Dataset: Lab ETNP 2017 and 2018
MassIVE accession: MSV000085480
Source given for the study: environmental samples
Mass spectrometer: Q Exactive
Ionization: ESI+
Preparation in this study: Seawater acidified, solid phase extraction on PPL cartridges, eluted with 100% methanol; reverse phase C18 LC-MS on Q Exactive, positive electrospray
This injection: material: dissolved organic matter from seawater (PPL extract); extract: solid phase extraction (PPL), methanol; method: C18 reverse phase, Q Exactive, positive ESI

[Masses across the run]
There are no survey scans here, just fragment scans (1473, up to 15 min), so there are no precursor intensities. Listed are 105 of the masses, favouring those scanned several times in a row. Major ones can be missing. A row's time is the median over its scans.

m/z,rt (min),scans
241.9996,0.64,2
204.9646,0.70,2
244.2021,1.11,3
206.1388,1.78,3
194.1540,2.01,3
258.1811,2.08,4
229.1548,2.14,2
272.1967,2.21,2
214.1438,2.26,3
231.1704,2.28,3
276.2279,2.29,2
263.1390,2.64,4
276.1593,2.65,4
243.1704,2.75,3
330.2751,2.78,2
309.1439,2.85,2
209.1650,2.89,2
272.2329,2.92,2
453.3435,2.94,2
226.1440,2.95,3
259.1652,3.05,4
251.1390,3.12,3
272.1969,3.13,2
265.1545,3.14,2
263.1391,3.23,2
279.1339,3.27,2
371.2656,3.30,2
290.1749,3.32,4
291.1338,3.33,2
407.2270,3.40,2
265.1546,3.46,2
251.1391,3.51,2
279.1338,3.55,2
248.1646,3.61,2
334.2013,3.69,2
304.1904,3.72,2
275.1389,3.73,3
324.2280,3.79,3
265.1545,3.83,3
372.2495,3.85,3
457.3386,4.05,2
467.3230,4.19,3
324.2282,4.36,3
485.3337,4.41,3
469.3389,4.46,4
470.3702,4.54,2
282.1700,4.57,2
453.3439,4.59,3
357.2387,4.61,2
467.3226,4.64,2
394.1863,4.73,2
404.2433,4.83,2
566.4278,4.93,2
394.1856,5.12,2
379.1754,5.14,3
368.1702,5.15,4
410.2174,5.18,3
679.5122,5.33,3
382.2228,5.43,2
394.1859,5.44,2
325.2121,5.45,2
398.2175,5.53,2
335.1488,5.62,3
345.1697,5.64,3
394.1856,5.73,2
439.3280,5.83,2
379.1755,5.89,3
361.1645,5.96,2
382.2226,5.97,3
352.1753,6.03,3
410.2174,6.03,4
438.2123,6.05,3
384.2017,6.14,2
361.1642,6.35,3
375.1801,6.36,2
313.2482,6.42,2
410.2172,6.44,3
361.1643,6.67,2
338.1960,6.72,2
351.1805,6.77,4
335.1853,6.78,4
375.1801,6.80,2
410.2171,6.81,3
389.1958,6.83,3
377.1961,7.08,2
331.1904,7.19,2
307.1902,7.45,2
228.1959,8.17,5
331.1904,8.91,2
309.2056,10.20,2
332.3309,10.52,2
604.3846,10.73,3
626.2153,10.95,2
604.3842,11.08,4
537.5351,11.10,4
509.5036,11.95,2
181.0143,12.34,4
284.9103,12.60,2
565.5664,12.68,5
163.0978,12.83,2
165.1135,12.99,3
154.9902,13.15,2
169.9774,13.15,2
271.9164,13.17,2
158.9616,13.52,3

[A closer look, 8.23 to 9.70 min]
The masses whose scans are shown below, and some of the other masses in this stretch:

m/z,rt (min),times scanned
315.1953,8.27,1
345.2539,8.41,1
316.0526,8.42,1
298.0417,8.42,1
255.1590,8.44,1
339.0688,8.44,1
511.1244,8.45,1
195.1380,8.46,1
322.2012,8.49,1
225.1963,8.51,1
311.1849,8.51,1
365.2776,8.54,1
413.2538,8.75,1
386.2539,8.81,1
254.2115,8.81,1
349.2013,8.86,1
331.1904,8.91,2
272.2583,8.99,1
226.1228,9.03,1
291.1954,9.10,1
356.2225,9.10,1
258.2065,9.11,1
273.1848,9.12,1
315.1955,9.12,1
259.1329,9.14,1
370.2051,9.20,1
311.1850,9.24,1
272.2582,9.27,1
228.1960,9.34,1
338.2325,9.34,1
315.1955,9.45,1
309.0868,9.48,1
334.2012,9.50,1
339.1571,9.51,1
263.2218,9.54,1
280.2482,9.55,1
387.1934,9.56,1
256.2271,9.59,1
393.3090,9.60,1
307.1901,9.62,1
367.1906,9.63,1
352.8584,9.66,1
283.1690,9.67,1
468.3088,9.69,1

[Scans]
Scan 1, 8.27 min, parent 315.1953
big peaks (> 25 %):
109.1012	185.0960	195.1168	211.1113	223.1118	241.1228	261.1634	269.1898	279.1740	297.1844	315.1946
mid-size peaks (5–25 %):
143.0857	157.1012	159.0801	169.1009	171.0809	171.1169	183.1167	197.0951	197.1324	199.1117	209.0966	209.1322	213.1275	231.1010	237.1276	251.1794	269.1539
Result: The ion is C20H27O3+.
Peaks: 315.1946 C20H27O3+ precursor; 297.1844 C20H25O2+ (loss of H2O); 279.1740 C20H23O+ (loss of 2 H2O); 269.1898 C19H25O+ (loss of CH2O2); 269.1539 C18H21O2+ (loss of C2H6O); 261.1634 C20H21+ (loss of 3 H2O); 251.1794 C19H23+ (loss of CH2O2 + H2O); 241.1228 C16H17O2+ (loss of C4H10O); 237.1276 C17H17O+; 231.1010 C14H15O3+ (loss of C6H12); 213.1275 C15H17O+; 211.1113 C15H15O+; 209.1322 C16H17+; 199.1117 C14H15O+; 197.1324 C15H17+; 197.0951 C14H13O+; 195.1168 C15H15+; 185.0960 C13H13O+; 183.1167 C14H15+; 171.1169 C13H15+; 171.0809 C12H11O+; 169.1009 C13H13+; 159.0801 C11H11O+; 157.1012 C12H13+; 143.0857 C11H11+; 109.1012 C8H13+

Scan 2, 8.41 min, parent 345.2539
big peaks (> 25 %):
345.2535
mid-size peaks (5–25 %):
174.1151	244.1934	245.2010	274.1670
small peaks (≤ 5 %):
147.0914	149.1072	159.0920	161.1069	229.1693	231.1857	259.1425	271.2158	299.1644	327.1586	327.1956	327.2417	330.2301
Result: Ion C21H33N2O2+, likely [M+H]+ of C21H32N2O2; structure open.
Peaks: 345.2535 C21H33N2O2+ precursor; 330.2301 C20H30N2O2+•; 274.1670 C16H22N2O2+•; 245.2010 C16H25N2+; 244.1934 C16H24N2+•; 231.1857 C15H23N2+; 229.1693 C15H21N2+; 174.1151 C11H14N2+•; 161.1069 C10H13N2+; 149.1072 C9H13N2+; 147.0914 C9H11N2+

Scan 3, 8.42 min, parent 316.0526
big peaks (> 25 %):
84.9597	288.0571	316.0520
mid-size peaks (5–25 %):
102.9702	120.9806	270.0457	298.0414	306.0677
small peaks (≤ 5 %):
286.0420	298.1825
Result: Mass differences fit H2O to 298.0414, CO to 288.0571. No formula scored well. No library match.

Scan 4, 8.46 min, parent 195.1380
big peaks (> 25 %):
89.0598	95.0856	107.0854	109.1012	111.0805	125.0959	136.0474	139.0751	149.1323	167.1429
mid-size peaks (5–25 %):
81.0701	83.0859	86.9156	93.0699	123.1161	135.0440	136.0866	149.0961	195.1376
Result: The ion is C12H19O2+.
Peaks: 195.1376 C12H19O2+ precursor; 167.1429 C11H19O+ (loss of CO); 149.1323 C11H17+ (loss of CH2O2); 149.0961 C10H13O+ (loss of C2H6O); 139.0751 C8H11O2+ (loss of C4H8); 125.0959 C8H13O+ (loss of C4H6O); 123.1161 C9H15+ (loss of C3H4O2); 111.0805 C7H11O+ (loss of C5H8O); 109.1012 C8H13+ (loss of C4H6O2); 107.0854 C8H11+ (loss of C4H8O2); 95.0856 C7H11+; 93.0699 C7H9+; 83.0859 C6H11+; 81.0701 C6H9+

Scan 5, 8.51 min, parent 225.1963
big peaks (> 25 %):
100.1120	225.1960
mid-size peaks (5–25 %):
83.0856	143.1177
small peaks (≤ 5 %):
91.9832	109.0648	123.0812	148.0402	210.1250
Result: Dicyclohexylurea, O=C(NC1CCCCC1)NC1CCCCC1; C13H24N2O, [M+H]+. No standard was run. Likely class: Organic carbonic acids and derivatives.
Possible structures for C13H24N2O [M+H]+ (probability): Dicyclohexylurea, O=C(NC1CCCCC1)NC1CCCCC1: 0.97; other: 0.03
Peaks: 225.1960 C13H25N2O+ precursor; 143.1177 C7H15N2O+ (*NC(=O)NC1CCCCC1); 100.1120 C6H14N+ (*NC1CCCCC1); 83.0856 C6H11+ (*C1CCCCC1)

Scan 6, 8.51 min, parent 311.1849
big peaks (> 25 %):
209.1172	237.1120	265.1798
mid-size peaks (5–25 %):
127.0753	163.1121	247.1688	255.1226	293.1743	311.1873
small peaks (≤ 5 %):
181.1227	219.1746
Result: The ion is C17H27O5+.
Peaks: 311.1873 C17H27O5+ precursor; 293.1743 C17H25O4+ (loss of H2O); 265.1798 C16H25O3+ (loss of CH2O2); 255.1226 C13H19O5+ (loss of C4H8); 247.1688 C16H23O2+ (loss of CH2O2 + H2O); 237.1120 C13H17O4+ (loss of C4H10O); 209.1172 C12H17O3+; 181.1227 C11H17O2+; 163.1121 C11H15O+; 127.0753 C7H11O2+

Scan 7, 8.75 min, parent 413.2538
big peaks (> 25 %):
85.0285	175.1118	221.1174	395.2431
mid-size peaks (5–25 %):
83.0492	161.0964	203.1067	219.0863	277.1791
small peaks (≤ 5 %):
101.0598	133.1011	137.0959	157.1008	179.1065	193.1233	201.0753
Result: Tentative composition C22H37O7+.
Peaks: 395.2431 C22H35O6+ (loss of H2O); 277.1791 C17H25O3+; 221.1174 C13H17O3+; 219.0863 C9H15O6+; 203.1067 C13H15O2+; 175.1118 C12H15O+; 161.0964 C11H13O+; 85.0285 C4H5O2+; 83.0492 C5H7O+

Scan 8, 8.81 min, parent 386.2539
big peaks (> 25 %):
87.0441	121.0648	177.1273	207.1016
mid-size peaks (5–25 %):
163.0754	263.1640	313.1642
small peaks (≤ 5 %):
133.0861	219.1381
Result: The ion is C20H36NO6+. Likely class: Benzene and substituted derivatives.
Peaks: 313.1642 C16H25O6+ (loss of C4H11N); 207.1016 C12H15O3+; 177.1273 C12H17O+; 163.0754 C10H11O2+; 121.0648 C8H9O+; 87.0441 C4H7O2+

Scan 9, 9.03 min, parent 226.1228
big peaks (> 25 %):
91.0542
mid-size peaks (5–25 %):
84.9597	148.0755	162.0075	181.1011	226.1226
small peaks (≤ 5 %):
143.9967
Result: The ion is C15H16NO+.
Peaks: 226.1226 C15H16NO+ precursor; 181.1011 C14H13+ (loss of CH3NO); 148.0755 C9H10NO+ (loss of C6H6); 91.0542 C7H7+

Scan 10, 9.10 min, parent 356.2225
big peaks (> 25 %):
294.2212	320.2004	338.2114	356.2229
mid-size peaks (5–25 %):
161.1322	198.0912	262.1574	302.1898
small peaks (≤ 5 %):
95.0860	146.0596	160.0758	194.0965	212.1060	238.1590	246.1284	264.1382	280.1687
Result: The ion is C22H30NO3+.
Peaks: 356.2229 C22H30NO3+ precursor; 338.2114 C22H28NO2+ (loss of H2O); 320.2004 C22H26NO+ (loss of 2 H2O); 302.1898 C22H24N+ (loss of 3 H2O); 294.2212 C21H28N+ (loss of CH2O3); 198.0912 C13H12NO+; 161.1322 C12H17+

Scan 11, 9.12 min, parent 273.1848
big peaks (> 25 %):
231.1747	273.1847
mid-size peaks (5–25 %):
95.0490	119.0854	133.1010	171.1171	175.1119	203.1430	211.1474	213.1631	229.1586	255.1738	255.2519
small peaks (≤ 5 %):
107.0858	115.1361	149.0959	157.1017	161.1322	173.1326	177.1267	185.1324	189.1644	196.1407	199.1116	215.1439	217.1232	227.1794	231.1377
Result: The ion is C18H25O2+.
Peaks: 273.1847 C18H25O2+ precursor; 255.1738 C18H23O+ (loss of H2O); 231.1747 C16H23O+ (loss of C2H2O); 231.1377 C15H19O2+ (loss of C3H6); 229.1586 C16H21O+ (loss of C2H4O); 227.1794 C17H23+ (loss of CH2O2); 217.1232 C14H17O2+ (loss of C4H8); 215.1439 C15H19O+ (loss of C3H6O); 213.1631 C16H21+ (loss of C2H4O2); 211.1474 C16H19+ (loss of C2H6O2); 203.1430 C14H19O+ (loss of C4H6O); 199.1116 C14H15O+ (loss of C4H10O); 189.1644 C14H21+ (loss of C4H4O2); 185.1324 C14H17+ (loss of C4H8O2); 177.1267 C12H17O+ (loss of C6H8O); 175.1119 C12H15O+ (loss of C6H10O); 173.1326 C13H17+; 171.1171 C13H15+; 161.1322 C12H17+; 157.1017 C12H13+; 149.0959 C10H13O+; 133.1010 C10H13+; 119.0854 C9H11+; 107.0858 C8H11+; 95.0490 C6H7O+

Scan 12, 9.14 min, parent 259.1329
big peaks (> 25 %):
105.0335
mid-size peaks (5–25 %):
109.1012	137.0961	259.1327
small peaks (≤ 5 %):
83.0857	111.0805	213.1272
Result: The ion is C16H19O3+.
Peaks: 259.1327 C16H19O3+ precursor; 137.0961 C9H13O+; 109.1012 C8H13+; 105.0335 C7H5O+; 83.0857 C6H11+

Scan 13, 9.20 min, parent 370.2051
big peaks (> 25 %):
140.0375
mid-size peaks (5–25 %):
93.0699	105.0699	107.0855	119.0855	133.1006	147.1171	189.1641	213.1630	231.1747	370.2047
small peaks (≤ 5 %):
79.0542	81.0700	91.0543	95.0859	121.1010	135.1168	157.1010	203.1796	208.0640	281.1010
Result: The ion is C19H32NO4S+.
Peaks: 370.2047 C19H32NO4S+ precursor; 231.1747 C16H23O+; 213.1630 C16H21+; 208.0640 C7H14NO4S+; 203.1796 C15H23+; 189.1641 C14H21+; 157.1010 C12H13+; 147.1171 C11H15+; 140.0375 C3H10NO3S+; 135.1168 C10H15+; 133.1006 C10H13+; 119.0855 C9H11+; 107.0855 C8H11+; 105.0699 C8H9+; 93.0699 C7H9+; 91.0543 C7H7+

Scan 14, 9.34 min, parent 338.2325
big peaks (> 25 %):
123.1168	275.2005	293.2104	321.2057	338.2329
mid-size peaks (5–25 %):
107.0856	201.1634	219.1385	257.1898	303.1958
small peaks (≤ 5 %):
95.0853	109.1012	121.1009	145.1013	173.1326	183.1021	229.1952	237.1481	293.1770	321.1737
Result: Ion C19H32NO4+, likely [M+NH4]+ of C19H28O4; structure open.
Peaks: 338.2329 C19H32NO4+ precursor; 321.2057 C19H29O4+ (loss of NH3); 303.1958 C19H27O3+ (loss of H2O + NH3); 293.2104 C18H29O3+ (loss of CH3NO); 275.2005 C18H27O2+ (loss of CH5NO2); 257.1898 C18H25O+; 219.1385 C14H19O2+; 201.1634 C15H21+; 183.1021 C10H15O3+; 123.1168 C9H15+; 107.0856 C8H11+

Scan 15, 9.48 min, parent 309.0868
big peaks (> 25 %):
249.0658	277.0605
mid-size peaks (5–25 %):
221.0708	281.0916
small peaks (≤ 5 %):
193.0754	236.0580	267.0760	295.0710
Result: Tentative composition C17H13N2O4+.
Possible structures for C17H12N2O4 [M+H]+ (probability): COC(=O)C1(O)c2ccccc2N=C2C(=O)c3ccccc3N21: 0.14; other: 0.86
Peaks: 281.0916 C16H13N2O3+ (loss of CO); 277.0605 C16H9N2O3+ (loss of CH4O); 249.0658 C15H9N2O2+ (loss of C2H4O2); 221.0708 C14H9N2O+ (loss of C3H4O3)

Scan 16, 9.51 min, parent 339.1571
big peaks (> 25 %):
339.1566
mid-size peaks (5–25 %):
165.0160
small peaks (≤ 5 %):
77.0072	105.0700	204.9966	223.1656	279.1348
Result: The ion is C19H24NaO4+. This ion alone may not settle the call.
Peaks: 339.1566 C19H24NaO4+ precursor; 279.1348 C17H20NaO2+ (loss of C2H4O2); 165.0160 C6H6NaO4+; 105.0700 C8H9+

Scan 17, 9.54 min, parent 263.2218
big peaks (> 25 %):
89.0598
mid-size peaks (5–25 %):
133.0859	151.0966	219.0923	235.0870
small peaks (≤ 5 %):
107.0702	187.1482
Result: [M+H]+ of C14H30O4, probably 2-[2-(2-octoxyethoxy)ethoxy]ethanol, CCCCCCCCOCCOCCOCCO. Likely class: Organooxygen compounds.
Possible structures for C14H30O4 [M+H]+ (probability): 2-[2-(2-octoxyethoxy)ethoxy]ethanol, CCCCCCCCOCCOCCOCCO: 0.77; 2-[2-[2-(2-ethylhexoxy)ethoxy]ethoxy]ethanol, CCCCC(CC)COCCOCCOCCO: 0.03; other: 0.20
Peaks: 151.0966 C6H15O4+ (*OCCOCCOCCO); 107.0702 C4H11O3+ (*OCCOCCO)

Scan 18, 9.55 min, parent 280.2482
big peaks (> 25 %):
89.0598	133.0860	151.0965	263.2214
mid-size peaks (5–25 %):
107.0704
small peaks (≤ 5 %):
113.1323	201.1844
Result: Appears at about the same time as scan 17, and together they fit one molecule, C14H30O4, as [M+H]+ there and [M+NH4]+ here. So this ion is probably C14H34NO4+.
Possible structures for C14H30O4 [M+NH4]+ (probability): 2-[2-(2-octoxyethoxy)ethoxy]ethanol, CCCCCCCCOCCOCCOCCO: 0.43; other: 0.57
Peaks: 263.2214 C14H31O4+ (loss of NH3); 151.0965 C6H15O4+; 107.0704 C4H11O3+

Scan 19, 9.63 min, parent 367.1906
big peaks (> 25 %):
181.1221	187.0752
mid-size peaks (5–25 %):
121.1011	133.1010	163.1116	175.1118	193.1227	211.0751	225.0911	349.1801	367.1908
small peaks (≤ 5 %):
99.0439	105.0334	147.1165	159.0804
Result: The ion is C23H27O4+.
Peaks: 367.1908 C23H27O4+ precursor; 349.1801 C23H25O3+ (loss of H2O); 225.0911 C15H13O2+; 211.0751 C14H11O2+; 193.1227 C12H17O2+; 187.0752 C12H11O2+; 181.1221 C11H17O2+; 175.1118 C12H15O+; 163.1116 C11H15O+; 133.1010 C10H13+; 121.1011 C9H13+; 105.0334 C7H5O+; 99.0439 C5H7O2+

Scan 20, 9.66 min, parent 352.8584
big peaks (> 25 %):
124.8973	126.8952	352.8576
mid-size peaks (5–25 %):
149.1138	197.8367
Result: Reads as inorganic or metal-containing ion.

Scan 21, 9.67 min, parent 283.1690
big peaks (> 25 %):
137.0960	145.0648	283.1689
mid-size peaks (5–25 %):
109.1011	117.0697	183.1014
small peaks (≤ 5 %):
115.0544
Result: Ion C19H23O2+, likely [M+H]+ of C19H22O2; structure open.
Peaks: 283.1689 C19H23O2+ precursor; 145.0648 C10H9O+; 137.0960 C9H13O+; 117.0697 C9H9+; 109.1011 C8H13+

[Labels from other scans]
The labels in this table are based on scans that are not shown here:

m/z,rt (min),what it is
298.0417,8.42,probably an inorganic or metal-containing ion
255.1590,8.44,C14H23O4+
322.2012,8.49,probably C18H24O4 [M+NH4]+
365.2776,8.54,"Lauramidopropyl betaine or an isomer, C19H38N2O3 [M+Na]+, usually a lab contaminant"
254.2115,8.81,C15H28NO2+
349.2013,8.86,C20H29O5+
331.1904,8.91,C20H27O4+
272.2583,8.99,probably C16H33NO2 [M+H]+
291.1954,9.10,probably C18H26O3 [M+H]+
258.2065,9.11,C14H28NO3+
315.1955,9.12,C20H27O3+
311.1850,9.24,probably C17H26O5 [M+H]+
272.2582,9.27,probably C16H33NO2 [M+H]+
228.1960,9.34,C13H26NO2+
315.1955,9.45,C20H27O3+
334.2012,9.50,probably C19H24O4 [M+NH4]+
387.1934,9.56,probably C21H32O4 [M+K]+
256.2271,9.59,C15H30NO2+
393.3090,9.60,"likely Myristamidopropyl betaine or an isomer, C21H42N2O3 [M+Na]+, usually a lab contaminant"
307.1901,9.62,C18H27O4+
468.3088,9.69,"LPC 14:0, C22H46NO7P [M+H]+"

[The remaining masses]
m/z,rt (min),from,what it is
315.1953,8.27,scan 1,C20H27O3+
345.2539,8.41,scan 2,probably C21H32N2O2 [M+H]+
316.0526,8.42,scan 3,unknown
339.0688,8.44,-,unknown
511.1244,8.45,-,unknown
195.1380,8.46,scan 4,C12H19O2+
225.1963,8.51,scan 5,"Dicyclohexylurea, C13H24N2O [M+H]+, usually a lab contaminant"
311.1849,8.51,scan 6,C17H27O5+
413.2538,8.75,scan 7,tentatively C22H37O7+
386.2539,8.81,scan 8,C20H36NO6+
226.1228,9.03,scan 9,C15H16NO+
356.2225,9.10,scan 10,C22H30NO3+
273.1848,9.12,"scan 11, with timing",probably [M+H-H2O]+ of the molecule that gives 291.1954 (C18H26O3)
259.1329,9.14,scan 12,C16H19O3+
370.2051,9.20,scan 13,C19H32NO4S+
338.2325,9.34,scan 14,probably C19H28O4 [M+NH4]+
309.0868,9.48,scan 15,tentatively C17H13N2O4+
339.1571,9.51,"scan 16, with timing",probably [M+Na]+ of the molecule that gives 334.2012 (C19H24O4)
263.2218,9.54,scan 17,"likely 2-[2-(2-octoxyethoxy)ethoxy]ethanol, C14H30O4 [M+H]+, usually a lab contaminant"
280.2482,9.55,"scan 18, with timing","probably [M+NH4]+ of the molecule that gives 263.2218 (likely 2-[2-(2-octoxyethoxy)ethoxy]ethanol), usually a lab contaminant"
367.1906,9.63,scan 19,C23H27O4+
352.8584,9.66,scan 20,probably an inorganic or metal-containing ion
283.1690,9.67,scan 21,probably C19H22O2 [M+H]+

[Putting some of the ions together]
- At 9.10 min, 2 masses probably come from one molecule, C18H26O3: 291.1954 [M+H]+ and 273.1848 [M+H-H2O]+.
- At 9.50 min, 2 masses probably come from one molecule, C19H24O4: 334.2012 [M+NH4]+ and 339.1571 [M+Na]+.
- At 9.54 min, 2 masses probably come from one molecule, likely 2-[2-(2-octoxyethoxy)ethoxy]ethanol (C14H30O4), usually a lab contaminant: 263.2218 [M+H]+ and 280.2482 [M+NH4]+.